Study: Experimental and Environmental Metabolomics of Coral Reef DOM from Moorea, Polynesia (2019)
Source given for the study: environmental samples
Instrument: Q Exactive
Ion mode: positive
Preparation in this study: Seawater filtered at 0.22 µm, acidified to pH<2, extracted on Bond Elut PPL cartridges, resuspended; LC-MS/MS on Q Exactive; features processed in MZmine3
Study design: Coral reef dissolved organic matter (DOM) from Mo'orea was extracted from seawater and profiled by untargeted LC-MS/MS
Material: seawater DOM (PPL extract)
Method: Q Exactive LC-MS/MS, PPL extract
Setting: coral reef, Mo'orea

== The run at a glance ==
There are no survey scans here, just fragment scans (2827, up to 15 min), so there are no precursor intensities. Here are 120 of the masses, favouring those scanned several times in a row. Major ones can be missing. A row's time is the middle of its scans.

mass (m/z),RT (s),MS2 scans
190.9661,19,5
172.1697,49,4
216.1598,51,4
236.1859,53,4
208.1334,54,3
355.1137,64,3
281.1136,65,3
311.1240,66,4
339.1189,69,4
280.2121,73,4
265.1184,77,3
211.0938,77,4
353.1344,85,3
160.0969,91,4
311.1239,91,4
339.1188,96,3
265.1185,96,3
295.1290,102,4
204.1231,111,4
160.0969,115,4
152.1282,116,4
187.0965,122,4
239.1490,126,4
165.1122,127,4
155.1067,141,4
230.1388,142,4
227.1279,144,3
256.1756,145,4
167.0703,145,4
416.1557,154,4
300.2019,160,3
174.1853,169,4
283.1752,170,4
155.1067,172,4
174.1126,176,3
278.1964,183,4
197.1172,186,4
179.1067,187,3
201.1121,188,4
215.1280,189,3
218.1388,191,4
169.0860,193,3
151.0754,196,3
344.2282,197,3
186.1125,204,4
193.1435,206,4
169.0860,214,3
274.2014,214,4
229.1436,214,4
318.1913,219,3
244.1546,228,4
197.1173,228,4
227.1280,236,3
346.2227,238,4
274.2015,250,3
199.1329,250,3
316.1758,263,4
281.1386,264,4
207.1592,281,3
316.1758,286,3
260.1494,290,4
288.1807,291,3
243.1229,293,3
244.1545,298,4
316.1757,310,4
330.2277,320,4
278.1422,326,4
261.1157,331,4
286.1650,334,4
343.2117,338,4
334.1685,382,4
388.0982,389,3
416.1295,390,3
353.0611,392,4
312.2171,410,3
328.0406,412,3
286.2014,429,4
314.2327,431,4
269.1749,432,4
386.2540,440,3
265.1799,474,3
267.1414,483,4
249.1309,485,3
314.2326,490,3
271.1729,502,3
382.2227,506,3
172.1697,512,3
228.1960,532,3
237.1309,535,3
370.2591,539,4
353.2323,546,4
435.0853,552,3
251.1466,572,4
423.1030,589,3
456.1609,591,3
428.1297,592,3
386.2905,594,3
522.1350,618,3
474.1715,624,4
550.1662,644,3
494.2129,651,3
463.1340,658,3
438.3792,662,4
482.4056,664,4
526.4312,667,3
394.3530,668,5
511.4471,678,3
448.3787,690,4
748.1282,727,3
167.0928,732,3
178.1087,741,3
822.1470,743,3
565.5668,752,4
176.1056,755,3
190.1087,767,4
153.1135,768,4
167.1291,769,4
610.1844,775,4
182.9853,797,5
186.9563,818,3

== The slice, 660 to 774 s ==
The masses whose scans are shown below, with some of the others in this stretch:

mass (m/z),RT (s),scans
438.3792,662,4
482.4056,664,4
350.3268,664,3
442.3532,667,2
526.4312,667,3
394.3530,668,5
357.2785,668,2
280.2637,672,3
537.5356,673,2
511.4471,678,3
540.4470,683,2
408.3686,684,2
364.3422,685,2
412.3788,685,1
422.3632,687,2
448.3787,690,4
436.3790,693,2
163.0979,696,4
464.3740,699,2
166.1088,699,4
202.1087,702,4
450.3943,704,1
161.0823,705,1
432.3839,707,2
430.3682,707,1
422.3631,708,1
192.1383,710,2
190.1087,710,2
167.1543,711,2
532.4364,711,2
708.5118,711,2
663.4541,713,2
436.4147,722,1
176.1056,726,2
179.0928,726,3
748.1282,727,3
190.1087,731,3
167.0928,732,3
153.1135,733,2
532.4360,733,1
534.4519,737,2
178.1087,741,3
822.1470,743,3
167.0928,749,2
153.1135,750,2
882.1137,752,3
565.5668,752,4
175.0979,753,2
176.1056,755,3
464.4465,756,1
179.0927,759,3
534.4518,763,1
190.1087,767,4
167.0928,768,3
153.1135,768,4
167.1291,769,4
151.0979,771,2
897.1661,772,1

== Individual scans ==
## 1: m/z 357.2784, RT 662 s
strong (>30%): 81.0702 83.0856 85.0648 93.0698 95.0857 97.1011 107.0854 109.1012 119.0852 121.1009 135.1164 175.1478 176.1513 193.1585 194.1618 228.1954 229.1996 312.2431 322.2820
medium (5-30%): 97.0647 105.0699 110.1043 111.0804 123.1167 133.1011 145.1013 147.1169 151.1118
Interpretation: The ion is C24H37O2+. Confidence 0.99.
Peak assignments:
m/z 193.1585 C13H21O+
m/z 175.1478 C13H19+
m/z 151.1118 C10H15O+
m/z 147.1169 C11H15+
m/z 145.1013 C11H13+
m/z 135.1164 C10H15+
m/z 123.1167 C9H15+
m/z 119.0852 C9H11+
m/z 111.0804 C7H11O+
m/z 109.1012 C8H13+
m/z 107.0854 C8H11+
m/z 105.0699 C8H9+
m/z 97.1011 C7H13+
m/z 97.0647 C6H9O+
m/z 95.0857 C7H11+
m/z 93.0698 C7H9+
m/z 85.0648 C5H9O+
m/z 83.0856 C6H11+
m/z 81.0702 C6H9+

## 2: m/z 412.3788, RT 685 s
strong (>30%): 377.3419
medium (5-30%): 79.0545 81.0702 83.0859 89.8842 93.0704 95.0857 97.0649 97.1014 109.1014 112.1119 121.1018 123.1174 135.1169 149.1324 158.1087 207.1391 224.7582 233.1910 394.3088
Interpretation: Ion C25H50NO3+, likely [M+NH4]+ of C25H46O3; structure open. Confidence 0.84.
Peak assignments:
m/z 377.3419 C25H45O2+
m/z 207.1391 C13H19O2+
m/z 149.1324 C11H17+
m/z 135.1169 C10H15+
m/z 123.1174 C9H15+
m/z 109.1014 C8H13+
m/z 97.1014 C7H13+
m/z 97.0649 C6H9O+
m/z 95.0857 C7H11+
m/z 93.0704 C7H9+
m/z 83.0859 C6H11+
m/z 81.0702 C6H9+
m/z 79.0545 C6H7+

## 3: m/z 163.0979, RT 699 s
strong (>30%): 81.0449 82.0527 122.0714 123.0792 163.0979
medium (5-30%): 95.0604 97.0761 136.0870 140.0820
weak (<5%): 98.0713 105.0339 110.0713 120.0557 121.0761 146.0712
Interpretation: The ion is C8H11N4+. Confidence 1.00.
Peak assignments:
m/z 163.0979 C8H11N4+ precursor
m/z 136.0870 C7H10N3+
m/z 122.0714 C6H8N3+
m/z 121.0761 C7H9N2+
m/z 97.0761 C5H9N2+
m/z 95.0604 C5H7N2+
m/z 81.0449 C4H5N2+

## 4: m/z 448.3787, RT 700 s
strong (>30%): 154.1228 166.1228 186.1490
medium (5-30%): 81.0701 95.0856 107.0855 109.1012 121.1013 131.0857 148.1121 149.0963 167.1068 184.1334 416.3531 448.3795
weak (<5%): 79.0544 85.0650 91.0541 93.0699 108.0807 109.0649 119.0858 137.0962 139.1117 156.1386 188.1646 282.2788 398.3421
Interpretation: The ion is C28H50NO3+. Confidence 1.00.
Peak assignments:
m/z 448.3795 C28H50NO3+ precursor
m/z 416.3531 C27H46NO2+
m/z 398.3421 C27H44NO+
m/z 186.1490 C10H20NO2+
m/z 184.1334 C10H18NO2+
m/z 167.1068 C10H15O2+
m/z 166.1228 C10H16NO+
m/z 154.1228 C9H16NO+
m/z 148.1121 C10H14N+
m/z 131.0857 C10H11+
m/z 109.1012 C8H13+
m/z 107.0855 C8H11+
m/z 95.0856 C7H11+
m/z 81.0701 C6H9+

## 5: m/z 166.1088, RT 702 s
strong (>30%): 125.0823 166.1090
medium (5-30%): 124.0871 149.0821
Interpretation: The ion is C7H12N5+. Confidence 1.00.
Peak assignments:
m/z 166.1090 C7H12N5+ precursor
m/z 149.0821 C7H9N4+
m/z 125.0823 C5H9N4+
m/z 124.0871 C6H10N3+

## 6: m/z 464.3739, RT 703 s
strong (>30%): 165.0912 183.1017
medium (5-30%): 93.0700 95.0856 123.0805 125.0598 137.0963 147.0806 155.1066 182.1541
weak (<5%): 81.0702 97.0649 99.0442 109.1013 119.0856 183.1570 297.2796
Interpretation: The ion is C28H50NO4+. Confidence 0.91.
Peak assignments:
m/z 183.1017 C10H15O3+
m/z 182.1541 C11H20NO+
m/z 165.0912 C10H13O2+
m/z 155.1066 C9H15O2+
m/z 147.0806 C10H11O+
m/z 137.0963 C9H13O+
m/z 125.0598 C7H9O2+
m/z 119.0856 C9H11+
m/z 99.0442 C5H7O2+
m/z 95.0856 C7H11+
m/z 93.0700 C7H9+

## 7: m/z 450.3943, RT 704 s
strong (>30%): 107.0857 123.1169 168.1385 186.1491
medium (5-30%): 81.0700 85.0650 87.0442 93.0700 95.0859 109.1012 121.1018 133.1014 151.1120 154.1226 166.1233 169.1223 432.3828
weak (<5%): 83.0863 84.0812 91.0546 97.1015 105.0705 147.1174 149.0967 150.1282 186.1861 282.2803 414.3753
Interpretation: Ion C28H52NO3+, likely [M+H]+ of C28H51NO3; structure open. Confidence 0.95.
Peak assignments:
m/z 432.3828 C28H50NO2+
m/z 282.2803 C18H36NO+
m/z 186.1861 C11H24NO+
m/z 186.1491 C10H20NO2+
m/z 169.1223 C10H17O2+
m/z 168.1385 C10H18NO+
m/z 166.1233 C10H16NO+
m/z 154.1226 C9H16NO+
m/z 151.1120 C10H15O+
m/z 147.1174 C11H15+
m/z 123.1169 C9H15+
m/z 109.1012 C8H13+
m/z 107.0857 C8H11+
m/z 95.0859 C7H11+
m/z 93.0700 C7H9+
m/z 91.0546 C7H7+
m/z 87.0442 C4H7O2+
m/z 85.0650 C5H9O+
m/z 81.0700 C6H9+

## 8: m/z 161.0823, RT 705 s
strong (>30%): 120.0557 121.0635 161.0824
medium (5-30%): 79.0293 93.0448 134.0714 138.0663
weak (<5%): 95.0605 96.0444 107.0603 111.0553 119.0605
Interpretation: The ion is C8H9N4+. Confidence 1.00.
Peak assignments:
m/z 161.0824 C8H9N4+ precursor
m/z 134.0714 C7H8N3+
m/z 121.0635 C6H7N3+•
m/z 120.0557 C6H6N3+
m/z 93.0448 C5H5N2+
m/z 79.0293 C4H3N2+

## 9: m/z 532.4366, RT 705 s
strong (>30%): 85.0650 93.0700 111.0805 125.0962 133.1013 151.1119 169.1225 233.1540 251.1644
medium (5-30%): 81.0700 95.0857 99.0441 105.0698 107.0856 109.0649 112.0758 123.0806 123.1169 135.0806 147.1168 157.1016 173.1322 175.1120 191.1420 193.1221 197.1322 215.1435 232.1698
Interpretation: The ion is C33H58NO4+. Confidence 0.97.
Peak assignments:
m/z 251.1644 C15H23O3+
m/z 233.1540 C15H21O2+
m/z 232.1698 C15H22NO+
m/z 215.1435 C15H19O+
m/z 197.1322 C15H17+
m/z 193.1221 C12H17O2+
m/z 175.1120 C12H15O+
m/z 173.1322 C13H17+
m/z 169.1225 C10H17O2+
m/z 157.1016 C12H13+
m/z 151.1119 C10H15O+
m/z 147.1168 C11H15+
m/z 125.0962 C8H13O+
m/z 123.1169 C9H15+
m/z 111.0805 C7H11O+
m/z 109.0649 C7H9O+
m/z 107.0856 C8H11+
m/z 105.0698 C8H9+
m/z 99.0441 C5H7O2+
m/z 95.0857 C7H11+
m/z 93.0700 C7H9+
m/z 85.0650 C5H9O+
m/z 81.0700 C6H9+

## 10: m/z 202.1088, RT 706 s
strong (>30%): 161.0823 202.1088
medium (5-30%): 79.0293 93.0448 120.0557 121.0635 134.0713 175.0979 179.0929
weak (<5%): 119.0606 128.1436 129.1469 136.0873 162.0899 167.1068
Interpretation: The ion is C10H12N5+. Confidence 0.99.
Peak assignments:
m/z 202.1088 C10H12N5+ precursor
m/z 175.0979 C9H11N4+
m/z 161.0823 C8H9N4+
m/z 134.0713 C7H8N3+
m/z 120.0557 C6H6N3+
m/z 93.0448 C5H5N2+
m/z 79.0293 C4H3N2+

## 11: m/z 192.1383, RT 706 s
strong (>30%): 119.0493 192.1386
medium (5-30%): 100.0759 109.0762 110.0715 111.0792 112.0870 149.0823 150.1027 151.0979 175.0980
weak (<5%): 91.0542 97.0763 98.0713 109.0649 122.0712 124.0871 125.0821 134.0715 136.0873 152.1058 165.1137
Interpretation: The ion is C12H18NO+. Confidence 1.00. Likely class: Benzene and substituted derivatives.
Peak assignments:
m/z 192.1386 C12H18NO+ precursor
m/z 119.0493 C8H7O+
m/z 100.0759 C5H10NO+

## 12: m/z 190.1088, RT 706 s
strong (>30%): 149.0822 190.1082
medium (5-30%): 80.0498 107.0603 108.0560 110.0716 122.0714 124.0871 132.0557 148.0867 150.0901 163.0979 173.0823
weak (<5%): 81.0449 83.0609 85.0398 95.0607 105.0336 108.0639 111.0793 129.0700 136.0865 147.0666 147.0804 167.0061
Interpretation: The ion is C9H12N5+. Confidence 0.99.
Peak assignments:
m/z 190.1082 C9H12N5+ precursor
m/z 173.0823 C9H9N4+
m/z 163.0979 C8H11N4+
m/z 149.0822 C7H9N4+
m/z 148.0867 C8H10N3+
m/z 132.0557 C7H6N3+
m/z 124.0871 C6H10N3+
m/z 122.0714 C6H8N3+
m/z 110.0716 C5H8N3+
m/z 108.0560 C5H6N3+
m/z 107.0603 C6H7N2+
m/z 81.0449 C4H5N2+
m/z 80.0498 C5H6N+

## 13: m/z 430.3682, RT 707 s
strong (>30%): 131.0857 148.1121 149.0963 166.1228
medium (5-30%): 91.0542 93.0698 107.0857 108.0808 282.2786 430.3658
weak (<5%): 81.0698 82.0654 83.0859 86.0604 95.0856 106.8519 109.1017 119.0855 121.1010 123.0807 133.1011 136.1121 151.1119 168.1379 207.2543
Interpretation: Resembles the [M+H]+ spectrum of FA 18:1 amide of tyramine (m/z 402.3367); the precursor differs by +C2H4. Likely C28H47NO2, observed as [M+H]+. The link is tentative.
Peak assignments:
m/z 430.3658 C28H48NO2+ precursor
m/z 282.2786 C18H36NO+
m/z 166.1228 C10H16NO+
m/z 131.0857 C10H11+
m/z 119.0855 C9H11+
m/z 109.1017 C8H13+
m/z 107.0857 C8H11+
m/z 95.0856 C7H11+
m/z 93.0698 C7H9+
m/z 91.0542 C7H7+
m/z 83.0859 C6H11+
m/z 81.0698 C6H9+

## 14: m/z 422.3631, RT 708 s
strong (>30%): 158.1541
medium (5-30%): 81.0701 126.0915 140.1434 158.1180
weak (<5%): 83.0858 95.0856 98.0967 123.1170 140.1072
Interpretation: Ion C26H48NO3+, likely [M+H]+ of C26H47NO3; structure open. Confidence 0.87.
Peak assignments:
m/z 158.1541 C9H20NO+
m/z 158.1180 C8H16NO2+
m/z 140.1434 C9H18N+
m/z 140.1072 C8H14NO+
m/z 126.0915 C7H12NO+
m/z 81.0701 C6H9+

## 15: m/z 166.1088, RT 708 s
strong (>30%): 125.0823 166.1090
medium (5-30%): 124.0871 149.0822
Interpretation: The ion is C7H12N5+. Confidence 1.00.
Peak assignments:
m/z 166.1090 C7H12N5+ precursor
m/z 149.0822 C7H9N4+
m/z 125.0823 C5H9N4+
m/z 124.0871 C6H10N3+

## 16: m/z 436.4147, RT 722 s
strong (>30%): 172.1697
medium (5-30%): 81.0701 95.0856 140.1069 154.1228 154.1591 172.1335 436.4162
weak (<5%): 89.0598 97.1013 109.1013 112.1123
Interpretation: The ion is C28H54NO2+. Confidence 0.97.
Peak assignments:
m/z 436.4162 C28H54NO2+ precursor
m/z 172.1697 C10H22NO+
m/z 172.1335 C9H18NO2+
m/z 154.1591 C10H20N+
m/z 154.1228 C9H16NO+
m/z 140.1069 C8H14NO+
m/z 95.0856 C7H11+
m/z 81.0701 C6H9+

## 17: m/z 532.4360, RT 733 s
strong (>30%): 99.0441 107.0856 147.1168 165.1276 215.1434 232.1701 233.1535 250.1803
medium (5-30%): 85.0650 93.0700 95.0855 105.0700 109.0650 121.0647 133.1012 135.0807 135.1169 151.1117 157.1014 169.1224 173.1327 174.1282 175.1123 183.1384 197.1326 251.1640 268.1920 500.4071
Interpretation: Ion C33H58NO4+, likely [M+H]+ of C33H57NO4; structure open. Confidence 0.86.
Peak assignments:
m/z 251.1640 C15H23O3+
m/z 250.1803 C15H24NO2+
m/z 233.1535 C15H21O2+
m/z 232.1701 C15H22NO+
m/z 215.1434 C15H19O+
m/z 197.1326 C15H17+
m/z 183.1384 C11H19O2+
m/z 175.1123 C12H15O+
m/z 174.1282 C12H16N+
m/z 173.1327 C13H17+
m/z 169.1224 C10H17O2+
m/z 165.1276 C11H17O+
m/z 157.1014 C12H13+
m/z 151.1117 C10H15O+
m/z 147.1168 C11H15+
m/z 135.1169 C10H15+
m/z 121.0647 C8H9O+
m/z 109.0650 C7H9O+
m/z 107.0856 C8H11+
m/z 105.0700 C8H9+
m/z 99.0441 C5H7O2+
m/z 95.0855 C7H11+
m/z 93.0700 C7H9+
m/z 85.0650 C5H9O+

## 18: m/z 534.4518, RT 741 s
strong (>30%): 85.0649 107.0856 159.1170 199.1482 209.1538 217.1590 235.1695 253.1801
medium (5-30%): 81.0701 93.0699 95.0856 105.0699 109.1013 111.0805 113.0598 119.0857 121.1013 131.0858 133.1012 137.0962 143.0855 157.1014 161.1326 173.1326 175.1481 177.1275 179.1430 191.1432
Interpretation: The ion is C33H60NO4+. Confidence 0.97.
Peak assignments:
m/z 253.1801 C15H25O3+
m/z 235.1695 C15H23O2+
m/z 217.1590 C15H21O+
m/z 209.1538 C13H21O2+
m/z 199.1482 C15H19+
m/z 191.1432 C13H19O+
m/z 179.1430 C12H19O+
m/z 177.1275 C12H17O+
m/z 175.1481 C13H19+
m/z 173.1326 C13H17+
m/z 161.1326 C12H17+
m/z 159.1170 C12H15+
m/z 157.1014 C12H13+
m/z 143.0855 C11H11+
m/z 137.0962 C9H13O+
m/z 131.0858 C10H11+
m/z 119.0857 C9H11+
m/z 113.0598 C6H9O2+
m/z 111.0805 C7H11O+
m/z 109.1013 C8H13+
m/z 107.0856 C8H11+
m/z 105.0699 C8H9+
m/z 95.0856 C7H11+
m/z 93.0699 C7H9+
m/z 85.0649 C5H9O+
m/z 81.0701 C6H9+

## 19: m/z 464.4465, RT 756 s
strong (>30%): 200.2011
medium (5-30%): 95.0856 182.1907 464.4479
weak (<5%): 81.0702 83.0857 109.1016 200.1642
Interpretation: The ion is C30H58NO2+. Confidence 1.00.
Peak assignments:
m/z 464.4479 C30H58NO2+ precursor
m/z 200.2011 C12H26NO+
m/z 182.1907 C12H24N+
m/z 109.1016 C8H13+
m/z 95.0856 C7H11+

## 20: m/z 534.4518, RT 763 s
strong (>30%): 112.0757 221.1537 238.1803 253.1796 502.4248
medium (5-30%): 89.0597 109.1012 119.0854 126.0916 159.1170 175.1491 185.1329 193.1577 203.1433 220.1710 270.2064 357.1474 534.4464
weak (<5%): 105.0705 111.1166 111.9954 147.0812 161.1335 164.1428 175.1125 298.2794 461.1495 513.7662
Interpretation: The ion is C33H60NO4+. Confidence 0.98.
Peak assignments:
m/z 534.4464 C33H60NO4+ precursor
m/z 502.4248 C32H56NO3+
m/z 270.2064 C15H28NO3+
m/z 253.1796 C15H25O3+
m/z 238.1803 C14H24NO2+
m/z 221.1537 C14H21O2+
m/z 203.1433 C14H19O+
m/z 185.1329 C14H17+
m/z 175.1491 C13H19+
m/z 175.1125 C12H15O+
m/z 164.1428 C11H18N+
m/z 161.1335 C12H17+
m/z 159.1170 C12H15+
m/z 147.0812 C10H11O+
m/z 126.0916 C7H12NO+
m/z 119.0854 C9H11+
m/z 112.0757 C6H10NO+
m/z 109.1012 C8H13+
m/z 105.0705 C8H9+

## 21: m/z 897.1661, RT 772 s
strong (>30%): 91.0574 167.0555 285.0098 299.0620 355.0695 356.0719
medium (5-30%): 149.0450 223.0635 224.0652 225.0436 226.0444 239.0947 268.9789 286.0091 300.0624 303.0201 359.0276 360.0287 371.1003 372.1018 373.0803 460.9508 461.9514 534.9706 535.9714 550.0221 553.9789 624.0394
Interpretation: Reads as siloxane background ion. Confidence 0.95.

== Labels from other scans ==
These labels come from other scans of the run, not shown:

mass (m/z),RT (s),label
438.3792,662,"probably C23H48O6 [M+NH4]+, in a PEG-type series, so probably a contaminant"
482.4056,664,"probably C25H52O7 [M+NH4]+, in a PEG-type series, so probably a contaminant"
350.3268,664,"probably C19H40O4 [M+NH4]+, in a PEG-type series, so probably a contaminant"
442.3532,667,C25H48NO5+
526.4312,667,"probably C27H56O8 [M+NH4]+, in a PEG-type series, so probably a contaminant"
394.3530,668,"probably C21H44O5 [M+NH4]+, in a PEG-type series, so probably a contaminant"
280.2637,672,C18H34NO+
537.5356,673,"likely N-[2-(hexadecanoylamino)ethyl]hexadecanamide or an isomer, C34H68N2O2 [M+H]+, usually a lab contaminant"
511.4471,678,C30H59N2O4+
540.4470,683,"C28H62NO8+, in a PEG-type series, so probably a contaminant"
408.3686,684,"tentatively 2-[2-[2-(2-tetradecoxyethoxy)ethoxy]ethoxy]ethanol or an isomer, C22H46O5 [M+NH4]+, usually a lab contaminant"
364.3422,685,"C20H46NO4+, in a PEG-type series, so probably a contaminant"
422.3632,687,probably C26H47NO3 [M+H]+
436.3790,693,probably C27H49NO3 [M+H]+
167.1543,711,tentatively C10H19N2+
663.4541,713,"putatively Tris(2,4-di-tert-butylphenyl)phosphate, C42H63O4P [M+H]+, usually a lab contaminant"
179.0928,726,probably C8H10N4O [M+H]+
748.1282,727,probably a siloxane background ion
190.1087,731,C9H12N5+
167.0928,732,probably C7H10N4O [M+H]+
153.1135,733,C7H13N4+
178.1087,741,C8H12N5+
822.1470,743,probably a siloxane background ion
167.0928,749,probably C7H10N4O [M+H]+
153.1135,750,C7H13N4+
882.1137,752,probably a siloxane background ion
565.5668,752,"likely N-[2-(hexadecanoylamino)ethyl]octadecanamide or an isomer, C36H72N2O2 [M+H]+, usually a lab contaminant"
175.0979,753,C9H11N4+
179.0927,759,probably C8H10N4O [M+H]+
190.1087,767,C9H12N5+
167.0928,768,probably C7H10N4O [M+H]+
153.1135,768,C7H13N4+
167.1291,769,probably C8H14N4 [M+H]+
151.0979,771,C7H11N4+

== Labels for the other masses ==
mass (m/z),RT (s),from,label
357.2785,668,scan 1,C24H37O2+
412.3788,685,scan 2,probably C25H46O3 [M+NH4]+
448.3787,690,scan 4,C28H50NO3+
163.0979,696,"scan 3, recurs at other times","C8H11N4+ (perhaps background, or a peak's tail)"
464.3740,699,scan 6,C28H50NO4+
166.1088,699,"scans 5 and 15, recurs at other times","C7H12N5+ (perhaps background, or a peak's tail)"
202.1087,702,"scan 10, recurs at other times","C10H12N5+ (perhaps background, or a peak's tail)"
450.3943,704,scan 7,probably C28H51NO3 [M+H]+
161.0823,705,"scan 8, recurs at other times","C8H9N4+ (perhaps background, or a peak's tail)"
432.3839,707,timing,probably [M+H-H2O]+ of the molecule that gives 450.3943 (C28H51NO3)
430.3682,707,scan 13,probably C28H47NO2 [M+H]+
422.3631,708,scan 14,probably C26H47NO3 [M+H]+
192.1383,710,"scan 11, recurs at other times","C12H18NO+ (perhaps background, or a peak's tail)"
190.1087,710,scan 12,C9H12N5+
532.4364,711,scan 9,C33H58NO4+
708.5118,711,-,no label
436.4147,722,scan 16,C28H54NO2+
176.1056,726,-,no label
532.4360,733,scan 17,probably C33H57NO4 [M+H]+
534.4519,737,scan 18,C33H60NO4+
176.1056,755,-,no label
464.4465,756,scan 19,C30H58NO2+
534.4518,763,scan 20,C33H60NO4+
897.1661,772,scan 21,probably a siloxane background ion

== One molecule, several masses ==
- At 704 s, 2 masses probably come from one molecule, C28H51NO3: 450.3943 [M+H]+ and 432.3839 [M+H-H2O]+.